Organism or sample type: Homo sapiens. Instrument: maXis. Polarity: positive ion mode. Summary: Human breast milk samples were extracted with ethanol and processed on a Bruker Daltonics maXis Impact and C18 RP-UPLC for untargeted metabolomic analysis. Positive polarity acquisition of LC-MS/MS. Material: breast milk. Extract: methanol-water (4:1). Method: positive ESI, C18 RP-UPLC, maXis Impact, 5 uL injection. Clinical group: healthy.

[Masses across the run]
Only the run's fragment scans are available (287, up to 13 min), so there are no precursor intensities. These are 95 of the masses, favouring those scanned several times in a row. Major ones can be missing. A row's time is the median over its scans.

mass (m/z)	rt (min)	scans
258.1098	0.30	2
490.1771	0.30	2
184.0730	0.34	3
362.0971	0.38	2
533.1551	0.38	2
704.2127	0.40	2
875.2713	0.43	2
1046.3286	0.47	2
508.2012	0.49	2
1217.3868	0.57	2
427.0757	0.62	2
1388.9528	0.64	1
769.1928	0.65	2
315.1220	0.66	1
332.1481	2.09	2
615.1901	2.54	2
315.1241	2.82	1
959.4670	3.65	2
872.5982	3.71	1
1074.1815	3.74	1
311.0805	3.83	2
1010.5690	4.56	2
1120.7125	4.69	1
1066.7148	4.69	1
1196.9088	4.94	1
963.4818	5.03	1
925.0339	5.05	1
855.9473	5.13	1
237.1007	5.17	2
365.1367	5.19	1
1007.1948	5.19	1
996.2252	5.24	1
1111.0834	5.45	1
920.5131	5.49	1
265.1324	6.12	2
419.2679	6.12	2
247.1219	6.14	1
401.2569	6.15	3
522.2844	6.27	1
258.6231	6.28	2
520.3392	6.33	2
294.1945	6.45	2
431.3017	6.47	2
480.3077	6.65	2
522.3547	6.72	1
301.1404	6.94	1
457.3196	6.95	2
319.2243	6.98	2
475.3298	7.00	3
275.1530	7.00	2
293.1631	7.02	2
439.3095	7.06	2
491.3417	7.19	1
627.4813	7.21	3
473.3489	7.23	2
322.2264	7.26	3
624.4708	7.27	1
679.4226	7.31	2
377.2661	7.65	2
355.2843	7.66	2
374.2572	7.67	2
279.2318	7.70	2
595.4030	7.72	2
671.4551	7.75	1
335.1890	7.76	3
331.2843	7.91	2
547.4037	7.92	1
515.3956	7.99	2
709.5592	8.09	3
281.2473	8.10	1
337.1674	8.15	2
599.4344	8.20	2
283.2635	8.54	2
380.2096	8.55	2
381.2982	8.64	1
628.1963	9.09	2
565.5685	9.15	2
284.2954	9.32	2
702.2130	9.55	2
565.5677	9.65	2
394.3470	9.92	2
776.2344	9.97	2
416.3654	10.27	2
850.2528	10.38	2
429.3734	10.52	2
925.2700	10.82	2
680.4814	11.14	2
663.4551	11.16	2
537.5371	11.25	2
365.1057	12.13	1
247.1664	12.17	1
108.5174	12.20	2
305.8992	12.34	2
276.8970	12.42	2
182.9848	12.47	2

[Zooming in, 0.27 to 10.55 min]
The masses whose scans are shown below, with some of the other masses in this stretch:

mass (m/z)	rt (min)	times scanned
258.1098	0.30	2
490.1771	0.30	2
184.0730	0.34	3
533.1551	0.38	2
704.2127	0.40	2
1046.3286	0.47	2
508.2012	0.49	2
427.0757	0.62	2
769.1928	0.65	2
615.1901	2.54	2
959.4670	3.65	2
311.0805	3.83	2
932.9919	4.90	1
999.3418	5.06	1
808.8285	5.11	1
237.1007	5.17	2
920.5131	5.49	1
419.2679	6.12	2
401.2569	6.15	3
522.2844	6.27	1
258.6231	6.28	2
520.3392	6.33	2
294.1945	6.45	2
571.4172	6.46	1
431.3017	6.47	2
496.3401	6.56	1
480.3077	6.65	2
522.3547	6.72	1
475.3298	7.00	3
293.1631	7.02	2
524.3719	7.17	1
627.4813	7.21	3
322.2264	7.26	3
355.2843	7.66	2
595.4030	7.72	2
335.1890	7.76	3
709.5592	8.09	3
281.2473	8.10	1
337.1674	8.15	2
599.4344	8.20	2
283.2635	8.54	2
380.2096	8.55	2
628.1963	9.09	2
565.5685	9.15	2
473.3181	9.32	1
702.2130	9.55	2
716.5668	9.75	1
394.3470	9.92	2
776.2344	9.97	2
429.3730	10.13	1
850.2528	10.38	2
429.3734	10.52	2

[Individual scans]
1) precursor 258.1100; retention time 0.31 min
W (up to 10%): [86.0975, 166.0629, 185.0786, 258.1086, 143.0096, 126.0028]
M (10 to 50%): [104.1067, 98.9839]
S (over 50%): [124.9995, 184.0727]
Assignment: Glycero-3-phosphocholine, C8H20NO6P, [M+H]+, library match (level 2). SMILES C[N+](C)(C)CCOP(=O)([O-])OCC(O)CO Regioisomers cannot be ruled out by MS2.
Annotated peaks:
  258.1086: C8H21NO6P+ (precursor)
  184.0727: C5H15NO4P+ phosphocholine head group
  166.0629: C5H13NO3P+ (*P(=O)([O-])OCC[N+](C)(C)C)
  124.9995: C2H6O4P+
  104.1067: C5H14NO+ choline
  98.9839: H4O4P+

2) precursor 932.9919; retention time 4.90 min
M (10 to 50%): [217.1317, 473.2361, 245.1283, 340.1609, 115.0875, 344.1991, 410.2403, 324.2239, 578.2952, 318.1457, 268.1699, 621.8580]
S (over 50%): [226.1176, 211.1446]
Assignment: No formula scored well. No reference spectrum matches.

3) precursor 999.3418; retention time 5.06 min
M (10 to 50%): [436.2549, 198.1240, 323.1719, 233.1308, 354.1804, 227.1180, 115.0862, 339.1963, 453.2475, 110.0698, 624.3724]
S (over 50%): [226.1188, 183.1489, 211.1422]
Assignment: Low-mass fragments fit 115.0862 C5H11N2O+. No formula scored well. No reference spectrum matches.

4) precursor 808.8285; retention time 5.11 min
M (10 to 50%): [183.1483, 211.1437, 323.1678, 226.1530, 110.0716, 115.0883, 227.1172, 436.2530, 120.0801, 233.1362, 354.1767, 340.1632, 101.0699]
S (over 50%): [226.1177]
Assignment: Low-mass fragments fit 120.0801 C8H10N+. No formula scored well. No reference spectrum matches.

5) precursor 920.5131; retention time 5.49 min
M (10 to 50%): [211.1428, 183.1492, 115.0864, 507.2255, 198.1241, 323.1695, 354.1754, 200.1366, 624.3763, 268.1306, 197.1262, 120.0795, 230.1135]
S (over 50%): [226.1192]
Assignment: Low-mass fragments fit 115.0864 C5H11N2O+. No formula scored well. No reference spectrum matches.

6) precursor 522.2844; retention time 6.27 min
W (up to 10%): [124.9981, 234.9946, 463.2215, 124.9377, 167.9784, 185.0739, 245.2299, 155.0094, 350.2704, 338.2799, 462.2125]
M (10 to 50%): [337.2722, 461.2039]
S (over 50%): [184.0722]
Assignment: Ion formula C24H45NO9P+; adduct and structure open. Confidence 0.97. Class: Glycerophospholipids.
Annotated peaks:
  350.2704: C21H36NO3+
  337.2722: C21H37O3+
  155.0094: C3H8O5P+

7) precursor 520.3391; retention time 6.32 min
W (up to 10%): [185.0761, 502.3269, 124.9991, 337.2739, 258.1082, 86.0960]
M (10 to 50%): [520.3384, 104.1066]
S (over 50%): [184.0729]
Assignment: LPC 18:2, C26H50NO7P, [M+H]+; lysophosphatidylcholine by its class-specific fragments.
Annotated peaks:
  520.3384: C26H51NO7P+ (precursor)
  502.3269: C26H49NO6P+ loss of H2O
  184.0729: C5H15NO4P+
  104.1066: C5H14NO+

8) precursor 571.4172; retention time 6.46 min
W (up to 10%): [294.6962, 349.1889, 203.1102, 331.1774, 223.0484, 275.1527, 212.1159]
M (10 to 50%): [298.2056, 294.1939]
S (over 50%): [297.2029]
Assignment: Ion formula C30H60NaO8+; adduct and structure open. Confidence 0.98.
Annotated peaks:
  297.2029: C15H30NaO4+

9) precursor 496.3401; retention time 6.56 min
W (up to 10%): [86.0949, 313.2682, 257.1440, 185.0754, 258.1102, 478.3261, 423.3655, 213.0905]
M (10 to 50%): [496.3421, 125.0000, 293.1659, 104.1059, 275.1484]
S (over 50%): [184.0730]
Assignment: Fragments are those of a lysophosphatidylcholine. Mass fits LPC 16:0, C24H50NO7P, as [M+H]+.
Annotated peaks:
  496.3421: C24H51NO7P+ (precursor)
  258.1102: C8H21NO6P+
  213.0905: C14H13O2+
  184.0730: C5H15NO4P+
  125.0000: C2H6O4P+

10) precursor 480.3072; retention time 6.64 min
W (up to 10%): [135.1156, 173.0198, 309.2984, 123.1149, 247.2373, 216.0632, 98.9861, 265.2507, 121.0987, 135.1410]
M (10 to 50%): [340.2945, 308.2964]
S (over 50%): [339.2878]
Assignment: [M+H]+ of LPE 18:1, C23H46NO7P (rule-based lipid annotation).
Annotated peaks:
  339.2878: C21H39O3+
  308.2964: C20H38NO+

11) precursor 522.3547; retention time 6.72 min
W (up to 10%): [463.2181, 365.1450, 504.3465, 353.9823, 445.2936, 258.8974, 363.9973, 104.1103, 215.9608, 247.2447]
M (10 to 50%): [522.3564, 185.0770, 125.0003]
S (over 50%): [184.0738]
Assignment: Ion formula C26H53NO7P+; adduct and structure open. Confidence 1.00. Class: Glycerophospholipids.
Annotated peaks:
  522.3564: C26H53NO7P+ (precursor)
  504.3465: C26H51NO6P+ loss of H2O
  184.0738: C5H15NO4P+
  125.0003: C2H6O4P+

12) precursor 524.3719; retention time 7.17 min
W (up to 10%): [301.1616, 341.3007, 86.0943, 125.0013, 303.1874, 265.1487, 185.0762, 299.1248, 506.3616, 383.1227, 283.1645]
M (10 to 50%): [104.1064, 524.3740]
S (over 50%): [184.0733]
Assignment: Fragments are those of a lysophosphatidylcholine. Mass fits LPC 18:0, C26H54NO7P, as [M+H]+. The spectrum gives chain length, not branching or attachment site.
Annotated peaks:
  524.3740: C26H55NO7P+ (precursor)
  299.1248: C11H24O7P+
  184.0733: C5H15NO4P+
  104.1064: C5H14NO+

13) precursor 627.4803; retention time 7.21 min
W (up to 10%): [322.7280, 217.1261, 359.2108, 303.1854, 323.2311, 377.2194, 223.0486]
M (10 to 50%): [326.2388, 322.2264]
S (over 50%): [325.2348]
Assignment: Ion formula C34H68NaO8+; adduct and structure open. Confidence 0.99. Class: Glycerolipids.
Annotated peaks:
  325.2348: C17H34NaO4+

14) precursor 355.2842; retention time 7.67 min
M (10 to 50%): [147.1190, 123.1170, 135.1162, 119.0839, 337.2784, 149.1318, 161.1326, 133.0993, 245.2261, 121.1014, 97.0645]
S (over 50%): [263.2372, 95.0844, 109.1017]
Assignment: Ion C21H39O4+, likely [M+H]+ of C21H38O4; structure open. Confidence 0.96. Class: Fatty Acyls.
Annotated peaks:
  263.2372: C18H31O+ loss of C3H8O3
  245.2261: C18H29+
  161.1326: C12H17+
  149.1318: C11H17+
  135.1162: C10H15+
  123.1170: C9H15+
  121.1014: C9H13+
  109.1017: C8H13+
  97.0645: C6H9O+

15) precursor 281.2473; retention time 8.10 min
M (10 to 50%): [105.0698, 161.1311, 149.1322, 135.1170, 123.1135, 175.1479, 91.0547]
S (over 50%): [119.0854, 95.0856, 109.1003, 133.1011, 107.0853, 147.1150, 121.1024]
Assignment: Ion formula C18H33O2+; adduct and structure open. Confidence 1.00. Class: Fatty Acyls.
Annotated peaks:
  149.1322: C11H17+
  135.1170: C10H15+
  133.1011: C10H13+
  119.0854: C9H11+
  109.1003: C8H13+
  107.0853: C8H11+
  105.0698: C8H9+
  95.0856: C7H11+
  91.0547: C7H7+

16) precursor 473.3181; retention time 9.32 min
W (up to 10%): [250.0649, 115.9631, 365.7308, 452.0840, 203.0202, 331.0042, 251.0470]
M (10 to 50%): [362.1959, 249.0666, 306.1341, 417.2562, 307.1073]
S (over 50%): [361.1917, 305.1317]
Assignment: Ion C29H46O3P+, likely [M+H]+ of C29H45O3P; structure open. Confidence 0.92. Class: Benzene and substituted derivatives.
Annotated peaks:
  417.2562: C25H38O3P+ loss of C4H8
  361.1917: C21H30O3P+
  305.1317: C17H22O3P+
  249.0666: C13H14O3P+
Possible structures for C29H45O3P [M+H]+ (probability):
  CC(C)(C)c1ccc(OP(C)(=O)Oc2ccc(C(C)(C)C)cc2C(C)(C)C)c(C(C)(C)C)c1: 0.25
  bis(2,4-ditert-butylphenyl) methyl phosphite, COP(Oc1ccc(C(C)(C)C)cc1C(C)(C)C)Oc1ccc(C(C)(C)C)cc1C(C)(C)C: 0.14
  Cc1cc(C(C)(C)C)c(OP(O)Oc2ccc(C(C)(C)C)cc2C(C)(C)C)c(C(C)(C)C)c1: 0.11
  not listed: 0.50

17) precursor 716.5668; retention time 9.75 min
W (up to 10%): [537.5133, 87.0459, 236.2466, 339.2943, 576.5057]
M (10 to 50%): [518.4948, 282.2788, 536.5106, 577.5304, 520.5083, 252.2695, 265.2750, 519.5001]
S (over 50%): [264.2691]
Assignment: Ion C40H78NO9+, likely [M+H]+ of C40H77NO9; structure open. Confidence 0.93. Class: Sphingolipids.
Annotated peaks:
  520.5083: C34H66NO2+
  518.4948: C34H64NO2+
  282.2788: C18H36NO+
  264.2691: C18H34N+
  252.2695: C17H34N+

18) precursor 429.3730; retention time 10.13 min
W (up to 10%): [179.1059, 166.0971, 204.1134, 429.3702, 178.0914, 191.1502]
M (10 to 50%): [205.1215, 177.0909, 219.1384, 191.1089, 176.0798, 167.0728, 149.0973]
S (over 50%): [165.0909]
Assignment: Ion formula C29H49O2+; adduct and structure open. Confidence 0.99.
Annotated peaks:
  429.3702: C29H49O2+ (precursor)
  219.1384: C14H19O2+
  205.1215: C13H17O2+
  179.1059: C11H15O2+
  177.0909: C11H13O2+
  165.0909: C10H13O2+

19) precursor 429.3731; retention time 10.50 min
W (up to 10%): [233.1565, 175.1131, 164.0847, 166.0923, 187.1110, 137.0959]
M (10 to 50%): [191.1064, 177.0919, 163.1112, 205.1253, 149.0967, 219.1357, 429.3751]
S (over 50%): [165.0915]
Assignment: Ion formula C29H49O2+; adduct and structure open. Confidence 0.99.
Annotated peaks:
  429.3751: C29H49O2+ (precursor)
  191.1064: C12H15O2+
  187.1110: C13H15O+
  177.0919: C11H13O2+
  165.0915: C10H13O2+
  163.1112: C11H15O+
  149.0967: C10H13O+
  137.0959: C9H13O+
Possible structures (probability):
  Cc1c(C)c2c(c(C)c1O)C=CC(C)(CCCC(C)CCCC(C)CCCC(C)C)O2 as [M+H]+: 0.12
  Tocopherylquinone, CC1=C(C)C(=O)C(CCC(C)(O)CCCC(C)CCCC(C)CCCC(C)C)=C(C)C1=O as [M+H-H2O]+: 0.09
  Cc1c(C)c2c(c(C)c1O)CCC(C)(CCCC(C)CCCC(C)CCCC(C)(C)O)O2 as [M+H-H2O]+: 0.04
  13-hydroxy-alpha-tocopherol, Cc1c(C)c2c(c(C)c1O)CCC(C)(CCCC(C)CCCC(C)CCCC(C)CO)O2 as [M+H-H2O]+: 0.03
  not listed: 0.72

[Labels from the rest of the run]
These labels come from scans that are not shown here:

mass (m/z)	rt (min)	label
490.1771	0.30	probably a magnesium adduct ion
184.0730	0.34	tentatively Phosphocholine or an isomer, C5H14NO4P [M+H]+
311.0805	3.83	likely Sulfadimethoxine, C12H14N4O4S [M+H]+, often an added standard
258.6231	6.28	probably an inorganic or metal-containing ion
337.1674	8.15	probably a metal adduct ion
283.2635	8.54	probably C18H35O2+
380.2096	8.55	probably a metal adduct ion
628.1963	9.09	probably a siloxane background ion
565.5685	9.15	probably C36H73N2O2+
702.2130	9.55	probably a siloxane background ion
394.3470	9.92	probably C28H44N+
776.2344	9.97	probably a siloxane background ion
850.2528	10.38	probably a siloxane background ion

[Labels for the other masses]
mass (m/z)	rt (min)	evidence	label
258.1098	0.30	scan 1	putatively Glycero-3-phosphocholine, C8H20NO6P [M+H]+
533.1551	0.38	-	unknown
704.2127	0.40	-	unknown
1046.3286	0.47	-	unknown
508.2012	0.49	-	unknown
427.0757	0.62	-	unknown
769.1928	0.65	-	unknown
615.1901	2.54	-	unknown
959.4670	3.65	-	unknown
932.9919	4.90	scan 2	unknown
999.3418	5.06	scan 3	unknown
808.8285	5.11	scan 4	unknown
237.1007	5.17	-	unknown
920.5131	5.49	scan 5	unknown
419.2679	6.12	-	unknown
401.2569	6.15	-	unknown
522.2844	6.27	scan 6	C24H45NO9P+
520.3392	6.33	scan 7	LPC 18:2, C26H50NO7P [M+H]+
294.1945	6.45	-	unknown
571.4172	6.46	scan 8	C30H60NaO8+
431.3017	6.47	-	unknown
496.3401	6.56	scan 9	LPC 16:0, C24H50NO7P [M+H]+
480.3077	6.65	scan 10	LPE 18:1, C23H46NO7P [M+H]+
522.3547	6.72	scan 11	C26H53NO7P+
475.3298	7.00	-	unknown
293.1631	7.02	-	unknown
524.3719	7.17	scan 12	LPC 18:0, C26H54NO7P [M+H]+
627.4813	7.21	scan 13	C34H68NaO8+
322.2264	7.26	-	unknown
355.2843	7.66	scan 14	probably C21H38O4 [M+H]+
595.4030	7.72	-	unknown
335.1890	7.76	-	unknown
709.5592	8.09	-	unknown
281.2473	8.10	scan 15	C18H33O2+
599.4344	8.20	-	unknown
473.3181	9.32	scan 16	probably C29H45O3P [M+H]+
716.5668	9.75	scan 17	probably C40H77NO9 [M+H]+
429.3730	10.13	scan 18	C29H49O2+
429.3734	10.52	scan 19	C29H49O2+